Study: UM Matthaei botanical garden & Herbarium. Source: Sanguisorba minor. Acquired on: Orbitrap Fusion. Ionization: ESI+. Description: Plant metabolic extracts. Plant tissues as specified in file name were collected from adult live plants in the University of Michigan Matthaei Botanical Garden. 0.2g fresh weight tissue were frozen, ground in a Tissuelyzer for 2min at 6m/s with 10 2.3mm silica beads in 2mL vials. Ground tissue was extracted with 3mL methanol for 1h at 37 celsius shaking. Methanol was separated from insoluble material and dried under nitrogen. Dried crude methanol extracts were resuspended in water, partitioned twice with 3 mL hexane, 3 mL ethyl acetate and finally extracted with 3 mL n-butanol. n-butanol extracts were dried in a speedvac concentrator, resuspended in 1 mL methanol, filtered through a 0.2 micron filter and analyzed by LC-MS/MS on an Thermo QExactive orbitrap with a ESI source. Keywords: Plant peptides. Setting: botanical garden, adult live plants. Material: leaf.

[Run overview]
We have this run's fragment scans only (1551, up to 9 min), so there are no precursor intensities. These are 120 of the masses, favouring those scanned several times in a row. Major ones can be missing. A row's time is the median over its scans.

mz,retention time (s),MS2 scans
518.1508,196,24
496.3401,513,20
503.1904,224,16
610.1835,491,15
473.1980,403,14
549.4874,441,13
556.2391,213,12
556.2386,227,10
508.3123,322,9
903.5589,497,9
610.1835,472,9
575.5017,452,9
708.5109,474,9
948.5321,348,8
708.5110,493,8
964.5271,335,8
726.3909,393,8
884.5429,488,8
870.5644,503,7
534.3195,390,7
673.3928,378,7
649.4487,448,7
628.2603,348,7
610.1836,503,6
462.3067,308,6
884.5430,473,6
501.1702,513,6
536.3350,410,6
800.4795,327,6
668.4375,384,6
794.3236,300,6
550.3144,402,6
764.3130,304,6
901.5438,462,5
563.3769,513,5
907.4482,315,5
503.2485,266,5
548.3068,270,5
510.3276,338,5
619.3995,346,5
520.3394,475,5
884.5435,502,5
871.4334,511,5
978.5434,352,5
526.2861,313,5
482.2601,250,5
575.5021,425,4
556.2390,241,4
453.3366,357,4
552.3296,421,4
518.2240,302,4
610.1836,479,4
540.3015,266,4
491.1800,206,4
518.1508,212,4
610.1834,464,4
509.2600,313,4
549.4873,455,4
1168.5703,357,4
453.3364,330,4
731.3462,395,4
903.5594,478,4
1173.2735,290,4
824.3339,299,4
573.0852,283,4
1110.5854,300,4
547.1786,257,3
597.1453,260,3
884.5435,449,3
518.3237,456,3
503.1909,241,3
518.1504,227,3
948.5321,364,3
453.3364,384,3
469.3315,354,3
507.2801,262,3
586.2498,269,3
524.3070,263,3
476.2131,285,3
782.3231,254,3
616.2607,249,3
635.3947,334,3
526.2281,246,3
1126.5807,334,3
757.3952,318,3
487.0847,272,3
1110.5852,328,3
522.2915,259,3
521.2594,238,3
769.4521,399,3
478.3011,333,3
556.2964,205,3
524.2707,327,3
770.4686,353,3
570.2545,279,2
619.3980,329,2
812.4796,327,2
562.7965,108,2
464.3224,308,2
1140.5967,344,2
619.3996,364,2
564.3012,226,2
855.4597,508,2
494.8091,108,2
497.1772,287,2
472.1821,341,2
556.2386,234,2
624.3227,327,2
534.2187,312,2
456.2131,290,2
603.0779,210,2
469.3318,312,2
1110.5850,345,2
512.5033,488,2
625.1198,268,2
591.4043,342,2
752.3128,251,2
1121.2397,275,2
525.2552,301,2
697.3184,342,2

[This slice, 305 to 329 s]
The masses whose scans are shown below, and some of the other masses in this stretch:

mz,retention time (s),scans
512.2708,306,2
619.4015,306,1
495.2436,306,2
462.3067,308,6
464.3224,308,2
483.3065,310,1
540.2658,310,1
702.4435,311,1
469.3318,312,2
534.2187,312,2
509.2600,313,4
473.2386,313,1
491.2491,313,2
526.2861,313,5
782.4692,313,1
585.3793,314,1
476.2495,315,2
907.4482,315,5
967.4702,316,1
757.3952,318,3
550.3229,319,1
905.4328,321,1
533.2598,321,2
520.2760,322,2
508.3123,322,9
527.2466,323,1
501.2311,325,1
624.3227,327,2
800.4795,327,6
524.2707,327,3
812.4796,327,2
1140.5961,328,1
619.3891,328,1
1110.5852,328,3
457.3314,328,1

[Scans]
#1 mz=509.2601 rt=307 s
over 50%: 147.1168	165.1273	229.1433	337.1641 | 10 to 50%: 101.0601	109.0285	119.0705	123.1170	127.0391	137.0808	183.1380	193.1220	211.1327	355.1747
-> Best ion formula, uncertain: C24H37N4O8+.
Peak assignments: 355.1747: C18H27O7+; 337.1641: C18H25O6+; 229.1433: C12H21O4+; 211.1327: C12H19O3+; 193.1220: C12H17O2+; 183.1380: C11H19O2+; 165.1273: C11H17O+; 147.1168: C11H15+; 137.0808: C5H13O4+; 127.0391: C6H7O3+; 123.1170: C9H15+; 119.0705: C5H11O3+; 109.0285: C6H5O2+; 101.0601: C5H9O2+

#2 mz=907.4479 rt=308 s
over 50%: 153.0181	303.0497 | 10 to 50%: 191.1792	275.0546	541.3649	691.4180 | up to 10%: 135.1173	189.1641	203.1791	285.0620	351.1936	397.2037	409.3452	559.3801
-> Small ions: 135.1173 C10H15+.

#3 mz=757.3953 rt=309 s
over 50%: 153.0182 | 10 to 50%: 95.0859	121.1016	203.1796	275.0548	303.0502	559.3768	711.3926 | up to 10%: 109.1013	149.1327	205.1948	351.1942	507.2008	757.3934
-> Precursor loses CH2O2 to 711.3926. Ranked ion formulas (unconfirmed): C45H57O10+ 0.65. Top candidate: [M+H]+ of C45H56O10. If C45H57O10+: peaks explained: 711.3926 C44H55O8+, 559.3768 C37H51O4+, 507.2008 C29H31O8+, 351.1942 C23H27O3+, 303.0502 C15H11O7+, 275.0548 C14H11O6+, 205.1948 C15H25+, 203.1796 C15H23+, 153.0182 C7H5O4+, 149.1327 C11H17+, 121.1016 C9H13+, 109.1013 C8H13+, 95.0859 C7H11+.

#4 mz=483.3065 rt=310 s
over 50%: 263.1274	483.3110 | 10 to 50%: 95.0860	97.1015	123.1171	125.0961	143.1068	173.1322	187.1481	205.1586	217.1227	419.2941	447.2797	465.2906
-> Small ions: 173.1322 C13H17+, 123.1171 C9H15+, 97.1015 C7H13+, 95.0860 C7H11+.

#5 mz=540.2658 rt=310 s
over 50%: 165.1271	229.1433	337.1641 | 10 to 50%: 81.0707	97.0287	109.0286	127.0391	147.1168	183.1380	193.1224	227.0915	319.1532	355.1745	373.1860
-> Small ions: 147.1168 C11H15+, 127.0391 C6H7O3+, 109.0286 C6H5O2+, 97.0287 C5H5O2+, 81.0707 C6H9+.

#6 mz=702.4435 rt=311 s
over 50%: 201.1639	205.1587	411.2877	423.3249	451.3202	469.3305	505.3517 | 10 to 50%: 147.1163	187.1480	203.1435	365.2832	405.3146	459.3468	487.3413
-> C36H64NO12+; most likely C36H60O12 as [M+NH4]+. No structure assigned. Class: Prenol lipids.
Peak assignments: 505.3517: C30H49O6+; 459.3468: C29H47O4+; 365.2832: C26H37O+; 205.1587: C14H21O+; 203.1435: C14H19O+; 201.1639: C15H21+; 187.1480: C14H19+; 147.1163: C11H15+

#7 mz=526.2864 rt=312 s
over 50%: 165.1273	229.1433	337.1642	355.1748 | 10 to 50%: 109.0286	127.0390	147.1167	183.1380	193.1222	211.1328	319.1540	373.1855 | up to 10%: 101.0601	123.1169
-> C23H44NO12+; most likely C23H40O12 as [M+NH4]+. No structure assigned. Class: Fatty Acyls. A better scan would help confirm this.
Peak assignments: 229.1433: C12H21O4+; 211.1328: C12H19O3+; 193.1222: C12H17O2+; 183.1380: C11H19O2+; 165.1273: C11H17O+; 147.1167: C11H15+; 127.0390: C6H7O3+; 123.1169: C9H15+; 109.0286: C6H5O2+; 101.0601: C5H9O2+

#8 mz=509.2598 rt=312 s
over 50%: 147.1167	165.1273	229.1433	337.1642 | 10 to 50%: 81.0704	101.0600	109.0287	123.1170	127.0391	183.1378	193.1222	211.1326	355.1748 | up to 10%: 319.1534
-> Elutes with scan 7, and the two masses fit one molecule, C23H40O12, as [M+NH4]+ there and [M+H]+ here. From this scan alone: Best ion formula, uncertain: C24H37N4O8+.
Peak assignments: 355.1748: C18H27O7+; 337.1642: C18H25O6+; 229.1433: C12H21O4+; 211.1326: C12H19O3+; 193.1222: C12H17O2+; 183.1378: C11H19O2+; 165.1273: C11H17O+; 147.1167: C11H15+; 127.0391: C6H7O3+; 123.1170: C9H15+; 109.0287: C6H5O2+; 101.0600: C5H9O2+; 81.0704: C6H9+

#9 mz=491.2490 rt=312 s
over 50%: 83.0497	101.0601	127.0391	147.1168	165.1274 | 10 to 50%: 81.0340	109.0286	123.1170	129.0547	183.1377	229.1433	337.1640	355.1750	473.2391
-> Appears at about the same time as scan 7, and the two masses fit one molecule, C23H40O12, as [M+NH4]+ there and [M+H-H2O]+ here. That would make the ion C23H39O11+.
Peak assignments: 473.2391: C23H37O10+ (H2O lost); 355.1750: C18H27O7+; 229.1433: C12H21O4+; 183.1377: C11H19O2+; 165.1274: C11H17O+; 147.1168: C11H15+; 129.0547: C6H9O3+; 127.0391: C6H7O3+; 123.1170: C9H15+; 109.0286: C6H5O2+; 101.0601: C5H9O2+; 83.0497: C5H7O+; 81.0340: C5H5O+

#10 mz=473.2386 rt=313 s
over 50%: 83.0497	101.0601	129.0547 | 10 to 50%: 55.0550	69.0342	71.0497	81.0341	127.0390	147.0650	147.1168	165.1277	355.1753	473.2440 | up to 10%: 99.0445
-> Best ion formula, uncertain: C23H37O10+.
Peak assignments: 473.2440: C23H37O10+ (precursor); 355.1753: C18H27O7+; 165.1277: C11H17O+; 147.1168: C11H15+; 147.0650: C6H11O4+; 129.0547: C6H9O3+; 127.0390: C6H7O3+; 101.0601: C5H9O2+; 99.0445: C5H7O2+; 83.0497: C5H7O+; 81.0341: C5H5O+; 71.0497: C4H7O+; 69.0342: C4H5O+; 55.0550: C4H7+

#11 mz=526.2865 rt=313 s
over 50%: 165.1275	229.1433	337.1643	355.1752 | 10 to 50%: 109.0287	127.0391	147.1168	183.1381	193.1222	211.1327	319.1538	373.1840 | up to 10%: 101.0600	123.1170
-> C23H44NO12+; most likely C23H40O12 as [M+NH4]+. No structure assigned. Class: Fatty Acyls. A better scan would help confirm this.
Peak assignments: 229.1433: C12H21O4+; 211.1327: C12H19O3+; 193.1222: C12H17O2+; 183.1381: C11H19O2+; 165.1275: C11H17O+; 147.1168: C11H15+; 127.0391: C6H7O3+; 123.1170: C9H15+; 109.0287: C6H5O2+; 101.0600: C5H9O2+

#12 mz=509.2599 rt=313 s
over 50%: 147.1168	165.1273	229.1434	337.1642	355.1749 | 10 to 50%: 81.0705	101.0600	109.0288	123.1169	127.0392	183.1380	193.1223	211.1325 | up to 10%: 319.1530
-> Elutes with scan 7, and the two masses fit one molecule, C23H40O12, as [M+NH4]+ there and [M+H]+ here. From this scan alone: Best ion formula, uncertain: C24H37N4O8+.
Peak assignments: 355.1749: C18H27O7+; 337.1642: C18H25O6+; 229.1434: C12H21O4+; 211.1325: C12H19O3+; 193.1223: C12H17O2+; 183.1380: C11H19O2+; 165.1273: C11H17O+; 147.1168: C11H15+; 127.0392: C6H7O3+; 123.1169: C9H15+; 109.0288: C6H5O2+; 101.0600: C5H9O2+; 81.0705: C6H9+

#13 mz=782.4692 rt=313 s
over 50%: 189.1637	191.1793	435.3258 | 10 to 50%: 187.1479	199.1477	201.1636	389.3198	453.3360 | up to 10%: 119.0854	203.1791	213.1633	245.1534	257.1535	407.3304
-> C41H68NO13+; most likely C41H64O13 as [M+NH4]+. No structure assigned.
Peak assignments: 453.3360: C30H45O3+; 435.3258: C30H43O2+; 407.3304: C29H43O+; 389.3198: C29H41+; 257.1535: C17H21O2+; 245.1534: C16H21O2+; 213.1633: C16H21+; 203.1791: C15H23+; 201.1636: C15H21+; 199.1477: C15H19+; 191.1793: C14H23+; 189.1637: C14H21+; 187.1479: C14H19+; 119.0854: C9H11+

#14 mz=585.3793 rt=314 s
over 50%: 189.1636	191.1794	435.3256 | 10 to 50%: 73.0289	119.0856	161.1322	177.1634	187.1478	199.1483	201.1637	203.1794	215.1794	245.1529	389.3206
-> Composition C35H53O7+; not identified further.
Peak assignments: 435.3256: C30H43O2+; 389.3206: C29H41+; 245.1529: C16H21O2+; 215.1794: C16H23+; 203.1794: C15H23+; 201.1637: C15H21+; 199.1483: C15H19+; 191.1794: C14H23+; 189.1636: C14H21+; 187.1478: C14H19+; 177.1634: C13H21+; 161.1322: C12H17+; 119.0856: C9H11+; 73.0289: C3H5O2+

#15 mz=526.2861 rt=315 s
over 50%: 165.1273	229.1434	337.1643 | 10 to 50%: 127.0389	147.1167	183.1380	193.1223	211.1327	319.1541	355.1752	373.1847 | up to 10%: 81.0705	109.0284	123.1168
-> C23H44NO12+; most likely C23H40O12 as [M+NH4]+. No structure assigned. A better scan would help confirm this.
Peak assignments: 229.1434: C12H21O4+; 211.1327: C12H19O3+; 193.1223: C12H17O2+; 183.1380: C11H19O2+; 165.1273: C11H17O+; 147.1167: C11H15+; 127.0389: C6H7O3+; 123.1168: C9H15+; 109.0284: C6H5O2+; 81.0705: C6H9+

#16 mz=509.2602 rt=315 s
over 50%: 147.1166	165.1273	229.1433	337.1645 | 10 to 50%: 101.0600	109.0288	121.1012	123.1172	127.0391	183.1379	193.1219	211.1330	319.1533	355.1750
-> Comes out with scan 7, and together they fit one molecule, C23H40O12, as [M+NH4]+ there and [M+H]+ here. From this scan alone: Best ion formula, uncertain: C24H37N4O8+.
Peak assignments: 355.1750: C18H27O7+; 337.1645: C18H25O6+; 229.1433: C12H21O4+; 211.1330: C12H19O3+; 193.1219: C12H17O2+; 183.1379: C11H19O2+; 165.1273: C11H17O+; 147.1166: C11H15+; 127.0391: C6H7O3+; 123.1172: C9H15+; 121.1012: C9H13+; 109.0288: C6H5O2+; 101.0600: C5H9O2+

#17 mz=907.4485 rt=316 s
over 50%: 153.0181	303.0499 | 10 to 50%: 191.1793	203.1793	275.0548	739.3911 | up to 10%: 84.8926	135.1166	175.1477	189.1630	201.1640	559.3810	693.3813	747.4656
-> Small ions: 135.1166 C10H15+.

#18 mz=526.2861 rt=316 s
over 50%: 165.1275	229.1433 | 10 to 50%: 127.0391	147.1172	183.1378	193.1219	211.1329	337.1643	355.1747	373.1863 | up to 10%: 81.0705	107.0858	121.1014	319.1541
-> C23H44NO12+; most likely C23H40O12 as [M+NH4]+. No structure assigned. Class: Fatty Acyls. A better scan would help confirm this.
Peak assignments: 229.1433: C12H21O4+; 211.1329: C12H19O3+; 193.1219: C12H17O2+; 183.1378: C11H19O2+; 165.1275: C11H17O+; 147.1172: C11H15+; 127.0391: C6H7O3+; 121.1014: C9H13+; 107.0858: C8H11+; 81.0705: C6H9+

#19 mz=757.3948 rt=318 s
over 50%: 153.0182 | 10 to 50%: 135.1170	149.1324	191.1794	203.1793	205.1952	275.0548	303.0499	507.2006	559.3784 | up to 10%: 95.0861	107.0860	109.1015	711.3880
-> Ranked ion formulas (unconfirmed): C45H57O10+ 0.65. Top candidate: [M+H]+ of C45H56O10. If C45H57O10+: assigned ions: 711.3880 C44H55O8+, 559.3784 C37H51O4+, 507.2006 C29H31O8+, 303.0499 C15H11O7+, 275.0548 C14H11O6+, 205.1952 C15H25+, 203.1793 C15H23+, 191.1794 C14H23+, 153.0182 C7H5O4+, 149.1324 C11H17+, 135.1170 C10H15+, 109.1015 C8H13+, 107.0860 C8H11+, 95.0861 C7H11+.

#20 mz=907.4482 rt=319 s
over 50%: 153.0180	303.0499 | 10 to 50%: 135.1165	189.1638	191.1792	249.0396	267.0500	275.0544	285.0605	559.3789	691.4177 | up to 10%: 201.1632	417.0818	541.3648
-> Small ions: 135.1165 C10H15+.

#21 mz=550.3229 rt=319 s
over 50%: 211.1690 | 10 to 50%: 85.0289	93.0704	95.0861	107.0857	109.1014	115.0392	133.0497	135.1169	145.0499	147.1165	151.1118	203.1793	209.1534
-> Best ion formula, uncertain: C26H48NO11+.
Peak assignments: 211.1690: C13H23O2+; 209.1534: C13H21O2+; 203.1793: C15H23+; 151.1118: C10H15O+; 147.1165: C11H15+; 145.0499: C6H9O4+; 135.1169: C10H15+; 133.0497: C5H9O4+; 115.0392: C5H7O3+; 109.1014: C8H13+; 107.0857: C8H11+; 95.0861: C7H11+; 93.0704: C7H9+; 85.0289: C4H5O2+

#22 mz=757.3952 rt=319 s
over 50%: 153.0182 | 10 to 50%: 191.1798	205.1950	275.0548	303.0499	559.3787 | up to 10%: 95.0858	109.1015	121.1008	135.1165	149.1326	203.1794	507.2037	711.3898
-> Ranked ion formulas (unconfirmed): C45H57O10+ 0.66. Top candidate: [M+H]+ of C45H56O10. If C45H57O10+: fragment formulas: 711.3898 C44H55O8+, 559.3787 C37H51O4+, 507.2037 C29H31O8+, 303.0499 C15H11O7+, 275.0548 C14H11O6+, 205.1950 C15H25+, 203.1794 C15H23+, 191.1798 C14H23+, 153.0182 C7H5O4+, 149.1326 C11H17+, 135.1165 C10H15+, 121.1008 C9H13+, 109.1015 C8H13+, 95.0858 C7H11+.

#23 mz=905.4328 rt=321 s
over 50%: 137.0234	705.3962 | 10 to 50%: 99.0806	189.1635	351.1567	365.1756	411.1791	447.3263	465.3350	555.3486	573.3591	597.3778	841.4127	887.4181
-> Small ions: 99.0806 C6H11O+.

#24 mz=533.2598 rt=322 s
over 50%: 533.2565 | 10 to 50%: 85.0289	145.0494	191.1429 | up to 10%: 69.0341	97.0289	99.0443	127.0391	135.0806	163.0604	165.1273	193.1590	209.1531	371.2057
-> Precursor loses C12H20O10 to 209.1531. Ranked ion formulas (unconfirmed): C25H41O12+ 0.88. Top candidate: [M+H]+ of C25H40O12. If C25H41O12+: fragment formulas: 371.2057 C19H31O7+, 209.1531 C13H21O2+, 193.1590 C13H21O+, 191.1429 C13H19O+, 165.1273 C11H17O+, 163.0604 C6H11O5+, 145.0494 C6H9O4+, 135.0806 C9H11O+, 127.0391 C6H7O3+, 99.0443 C5H7O2+, 97.0289 C5H5O2+, 85.0289 C4H5O2+, 69.0341 C4H5O+.

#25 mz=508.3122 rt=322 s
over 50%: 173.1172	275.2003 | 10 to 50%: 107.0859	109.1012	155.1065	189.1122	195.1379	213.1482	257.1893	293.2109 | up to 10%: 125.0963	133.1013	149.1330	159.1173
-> Best ion formula, uncertain: C24H46NO10+.
Peak assignments: 275.2003: C18H27O2+; 257.1893: C18H25O+; 213.1482: C12H21O3+; 195.1379: C12H19O2+; 189.1122: C9H17O4+; 173.1172: C9H17O3+; 159.1173: C12H15+; 155.1065: C9H15O2+; 149.1330: C11H17+; 133.1013: C10H13+; 125.0963: C8H13O+; 109.1012: C8H13+; 107.0859: C8H11+

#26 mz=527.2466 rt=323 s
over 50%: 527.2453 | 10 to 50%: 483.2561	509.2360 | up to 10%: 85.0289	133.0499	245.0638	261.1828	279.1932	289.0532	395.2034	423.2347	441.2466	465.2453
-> C24H40NaO11+; most likely C24H40O11 as [M+Na]+. No structure assigned.
Peak assignments: 527.2453: C24H40NaO11+ (precursor); 509.2360: C24H38NaO10+ (H2O lost); 483.2561: C23H40NaO9+ (CO2 lost); 465.2453: C23H38NaO8+ (CH2O3 lost); 441.2466: C21H38NaO8+ (C3H2O3 lost); 423.2347: C21H36NaO7+; 395.2034: C19H32NaO7+; 289.0532: C9H14NaO9+; 279.1932: C15H28NaO3+; 261.1828: C15H26NaO2+; 245.0638: C8H14NaO7+; 133.0499: C5H9O4+; 85.0289: C4H5O2+

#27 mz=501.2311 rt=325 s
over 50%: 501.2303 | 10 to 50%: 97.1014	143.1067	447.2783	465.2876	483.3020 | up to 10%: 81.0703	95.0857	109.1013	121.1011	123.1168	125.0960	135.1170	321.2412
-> Best ion formula, uncertain: C22H38NaO11+. Another ion of the same compound would help confirm this.
Peak assignments: 501.2303: C22H38NaO11+ (precursor); 321.2412: C18H34NaO3+; 143.1067: C8H15O2+; 135.1170: C10H15+; 125.0960: C8H13O+; 123.1168: C9H15+; 121.1011: C9H13+; 109.1013: C8H13+; 97.1014: C7H13+; 95.0857: C7H11+; 81.0703: C6H9+

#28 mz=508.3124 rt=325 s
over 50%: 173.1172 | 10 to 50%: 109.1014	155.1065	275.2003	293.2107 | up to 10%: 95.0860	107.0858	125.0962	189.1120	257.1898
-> Best ion formula, uncertain: C24H46NO10+.
Peak assignments: 275.2003: C18H27O2+; 257.1898: C18H25O+; 189.1120: C9H17O4+; 173.1172: C9H17O3+; 155.1065: C9H15O2+; 125.0962: C8H13O+; 109.1014: C8H13+; 107.0858: C8H11+; 95.0860: C7H11+

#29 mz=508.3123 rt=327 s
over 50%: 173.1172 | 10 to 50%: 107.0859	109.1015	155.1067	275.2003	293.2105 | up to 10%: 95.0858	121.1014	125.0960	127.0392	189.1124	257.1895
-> Best ion formula, uncertain: C24H46NO10+.
Peak assignments: 275.2003: C18H27O2+; 257.1895: C18H25O+; 189.1124: C9H17O4+; 173.1172: C9H17O3+; 155.1067: C9H15O2+; 127.0392: C6H7O3+; 125.0960: C8H13O+; 121.1014: C9H13+; 109.1015: C8H13+; 107.0859: C8H11+; 95.0858: C7H11+

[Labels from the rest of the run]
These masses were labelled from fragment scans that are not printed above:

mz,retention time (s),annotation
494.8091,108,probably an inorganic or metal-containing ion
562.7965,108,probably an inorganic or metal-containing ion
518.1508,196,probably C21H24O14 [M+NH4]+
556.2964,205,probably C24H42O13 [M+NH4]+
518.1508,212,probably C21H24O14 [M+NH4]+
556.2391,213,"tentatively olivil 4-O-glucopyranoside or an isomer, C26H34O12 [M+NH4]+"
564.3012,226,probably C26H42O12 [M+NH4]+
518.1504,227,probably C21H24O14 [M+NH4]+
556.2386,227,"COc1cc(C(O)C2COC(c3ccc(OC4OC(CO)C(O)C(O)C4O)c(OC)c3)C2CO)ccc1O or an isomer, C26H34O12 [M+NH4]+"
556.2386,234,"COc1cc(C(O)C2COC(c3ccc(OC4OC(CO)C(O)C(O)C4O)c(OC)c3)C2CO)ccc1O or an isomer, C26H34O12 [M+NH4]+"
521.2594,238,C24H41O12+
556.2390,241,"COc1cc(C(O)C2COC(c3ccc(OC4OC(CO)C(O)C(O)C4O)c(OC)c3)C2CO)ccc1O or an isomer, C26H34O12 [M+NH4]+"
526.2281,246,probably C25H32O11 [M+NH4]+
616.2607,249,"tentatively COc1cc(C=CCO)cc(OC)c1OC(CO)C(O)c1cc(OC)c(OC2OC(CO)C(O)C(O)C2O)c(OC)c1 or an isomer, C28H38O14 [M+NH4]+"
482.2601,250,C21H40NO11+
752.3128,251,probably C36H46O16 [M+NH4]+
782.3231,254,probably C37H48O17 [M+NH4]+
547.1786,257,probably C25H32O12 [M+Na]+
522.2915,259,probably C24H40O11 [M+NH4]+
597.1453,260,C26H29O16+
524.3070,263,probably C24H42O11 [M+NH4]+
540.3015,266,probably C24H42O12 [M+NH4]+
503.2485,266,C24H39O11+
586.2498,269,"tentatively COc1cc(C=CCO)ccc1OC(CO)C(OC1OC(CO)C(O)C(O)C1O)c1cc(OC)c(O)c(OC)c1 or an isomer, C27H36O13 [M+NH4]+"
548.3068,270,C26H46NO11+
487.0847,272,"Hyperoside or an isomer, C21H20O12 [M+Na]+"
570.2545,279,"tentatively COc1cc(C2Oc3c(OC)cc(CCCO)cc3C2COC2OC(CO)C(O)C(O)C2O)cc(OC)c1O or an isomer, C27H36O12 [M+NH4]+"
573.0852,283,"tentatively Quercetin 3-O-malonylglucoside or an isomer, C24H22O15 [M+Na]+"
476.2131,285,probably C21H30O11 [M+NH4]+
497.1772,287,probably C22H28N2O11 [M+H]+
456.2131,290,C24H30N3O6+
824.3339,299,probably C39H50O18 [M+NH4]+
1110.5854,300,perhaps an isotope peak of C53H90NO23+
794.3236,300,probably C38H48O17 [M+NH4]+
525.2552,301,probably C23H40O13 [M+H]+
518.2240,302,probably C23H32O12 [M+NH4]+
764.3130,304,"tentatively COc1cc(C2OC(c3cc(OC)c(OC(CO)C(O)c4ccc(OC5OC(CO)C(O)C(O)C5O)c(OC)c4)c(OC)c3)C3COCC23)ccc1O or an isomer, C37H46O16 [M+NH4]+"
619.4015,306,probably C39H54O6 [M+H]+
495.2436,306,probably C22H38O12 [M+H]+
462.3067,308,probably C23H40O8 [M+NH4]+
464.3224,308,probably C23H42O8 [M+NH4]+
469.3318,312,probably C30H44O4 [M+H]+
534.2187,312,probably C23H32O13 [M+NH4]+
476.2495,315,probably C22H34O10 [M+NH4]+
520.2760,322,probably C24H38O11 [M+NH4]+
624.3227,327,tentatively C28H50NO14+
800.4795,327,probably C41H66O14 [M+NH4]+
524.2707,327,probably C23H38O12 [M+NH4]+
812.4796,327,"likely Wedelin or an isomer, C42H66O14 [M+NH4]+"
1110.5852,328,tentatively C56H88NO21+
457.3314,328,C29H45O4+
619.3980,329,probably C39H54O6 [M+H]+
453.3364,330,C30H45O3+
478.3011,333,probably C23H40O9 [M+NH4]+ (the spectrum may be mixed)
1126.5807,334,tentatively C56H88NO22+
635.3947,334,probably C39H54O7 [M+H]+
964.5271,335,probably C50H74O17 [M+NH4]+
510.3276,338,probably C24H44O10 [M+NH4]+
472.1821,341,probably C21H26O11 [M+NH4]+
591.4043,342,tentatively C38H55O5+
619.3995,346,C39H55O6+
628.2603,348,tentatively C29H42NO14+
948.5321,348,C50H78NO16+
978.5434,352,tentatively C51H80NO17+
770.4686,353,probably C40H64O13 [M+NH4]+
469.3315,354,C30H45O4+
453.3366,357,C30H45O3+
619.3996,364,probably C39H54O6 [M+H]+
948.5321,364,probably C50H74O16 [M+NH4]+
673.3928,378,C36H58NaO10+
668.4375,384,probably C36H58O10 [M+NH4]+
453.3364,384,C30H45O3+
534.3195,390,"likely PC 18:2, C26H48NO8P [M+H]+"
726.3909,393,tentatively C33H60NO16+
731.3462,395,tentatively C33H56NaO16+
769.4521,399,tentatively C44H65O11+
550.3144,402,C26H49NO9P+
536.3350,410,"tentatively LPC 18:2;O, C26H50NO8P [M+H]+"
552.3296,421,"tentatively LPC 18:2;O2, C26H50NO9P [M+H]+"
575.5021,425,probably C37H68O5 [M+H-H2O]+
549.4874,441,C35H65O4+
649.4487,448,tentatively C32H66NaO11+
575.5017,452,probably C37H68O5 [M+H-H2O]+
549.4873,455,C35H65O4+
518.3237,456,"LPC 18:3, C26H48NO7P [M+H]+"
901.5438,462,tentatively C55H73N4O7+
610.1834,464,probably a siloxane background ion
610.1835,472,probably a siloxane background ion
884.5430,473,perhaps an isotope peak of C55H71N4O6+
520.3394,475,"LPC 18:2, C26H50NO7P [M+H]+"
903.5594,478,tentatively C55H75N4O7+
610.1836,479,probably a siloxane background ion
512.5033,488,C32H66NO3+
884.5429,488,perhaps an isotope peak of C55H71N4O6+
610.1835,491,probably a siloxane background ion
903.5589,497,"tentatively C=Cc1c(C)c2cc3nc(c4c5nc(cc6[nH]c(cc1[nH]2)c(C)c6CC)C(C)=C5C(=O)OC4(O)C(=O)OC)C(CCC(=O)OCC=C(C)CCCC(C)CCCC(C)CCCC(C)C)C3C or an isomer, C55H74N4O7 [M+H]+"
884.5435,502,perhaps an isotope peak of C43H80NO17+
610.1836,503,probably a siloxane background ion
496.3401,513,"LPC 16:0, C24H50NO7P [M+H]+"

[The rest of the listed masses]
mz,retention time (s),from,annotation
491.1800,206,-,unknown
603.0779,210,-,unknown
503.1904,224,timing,probably [M+H-2H2O]+ of the molecule that gives 556.2386 (C26H34O12)
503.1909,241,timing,probably [M+H-2H2O]+ of the molecule that gives 556.2390 (C26H34O12)
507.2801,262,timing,probably [M+H]+ of the molecule that gives 524.3070 (C24H42O11)
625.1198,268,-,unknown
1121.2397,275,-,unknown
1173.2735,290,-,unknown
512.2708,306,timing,probably [M+NH4]+ of the molecule that gives 495.2436 (C22H38O12)
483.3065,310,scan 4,unknown
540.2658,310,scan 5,unknown
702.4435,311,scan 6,probably C36H60O12 [M+NH4]+
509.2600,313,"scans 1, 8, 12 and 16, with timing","tentatively C24H37N4O8+, though it may just be [M+H]+ of the molecule that gives 526.2861 (C23H40O12)"
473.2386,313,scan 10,tentatively C23H37O10+
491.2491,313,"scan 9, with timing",probably [M+H-H2O]+ of the molecule that gives 526.2861 (C23H40O12)
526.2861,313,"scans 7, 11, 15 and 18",probably C23H40O12 [M+NH4]+
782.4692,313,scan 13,probably C41H64O13 [M+NH4]+
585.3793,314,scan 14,C35H53O7+
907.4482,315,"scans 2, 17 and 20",unknown
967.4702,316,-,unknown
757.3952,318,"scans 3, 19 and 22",unknown
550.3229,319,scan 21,tentatively C26H48NO11+
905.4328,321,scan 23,unknown
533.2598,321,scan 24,unknown
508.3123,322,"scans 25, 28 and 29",tentatively C24H46NO10+
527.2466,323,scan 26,probably C24H40O11 [M+Na]+
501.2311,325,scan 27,tentatively C22H38NaO11+
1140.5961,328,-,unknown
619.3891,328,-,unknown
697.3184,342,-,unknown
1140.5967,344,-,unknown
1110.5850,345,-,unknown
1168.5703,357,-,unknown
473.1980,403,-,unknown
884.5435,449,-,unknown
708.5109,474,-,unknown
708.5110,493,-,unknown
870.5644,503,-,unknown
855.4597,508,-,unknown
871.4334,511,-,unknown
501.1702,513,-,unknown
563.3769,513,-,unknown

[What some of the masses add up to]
- At 227 s, 2 masses probably come from one molecule, COc1cc(C(O)C2COC(c3ccc(OC4OC(CO)C(O)C(O)C4O)c(OC)c3)C2CO)ccc1O or an isomer (C26H34O12): 556.2386 [M+NH4]+ and 503.1904 [M+H-2H2O]+.
- At 241 s, 2 masses probably come from one molecule, COc1cc(C(O)C2COC(c3ccc(OC4OC(CO)C(O)C(O)C4O)c(OC)c3)C2CO)ccc1O or an isomer (C26H34O12): 556.2390 [M+NH4]+ and 503.1909 [M+H-2H2O]+.
- At 263 s, 2 masses probably come from one molecule, C24H42O11: 524.3070 [M+NH4]+ and 507.2801 [M+H]+.
- At 306 s, 2 masses probably come from one molecule, C22H38O12: 495.2436 [M+H]+ and 512.2708 [M+NH4]+.
- At 313 s, 2 masses probably come from one molecule, C23H40O12: 526.2861 [M+NH4]+ and 491.2491 [M+H-H2O]+.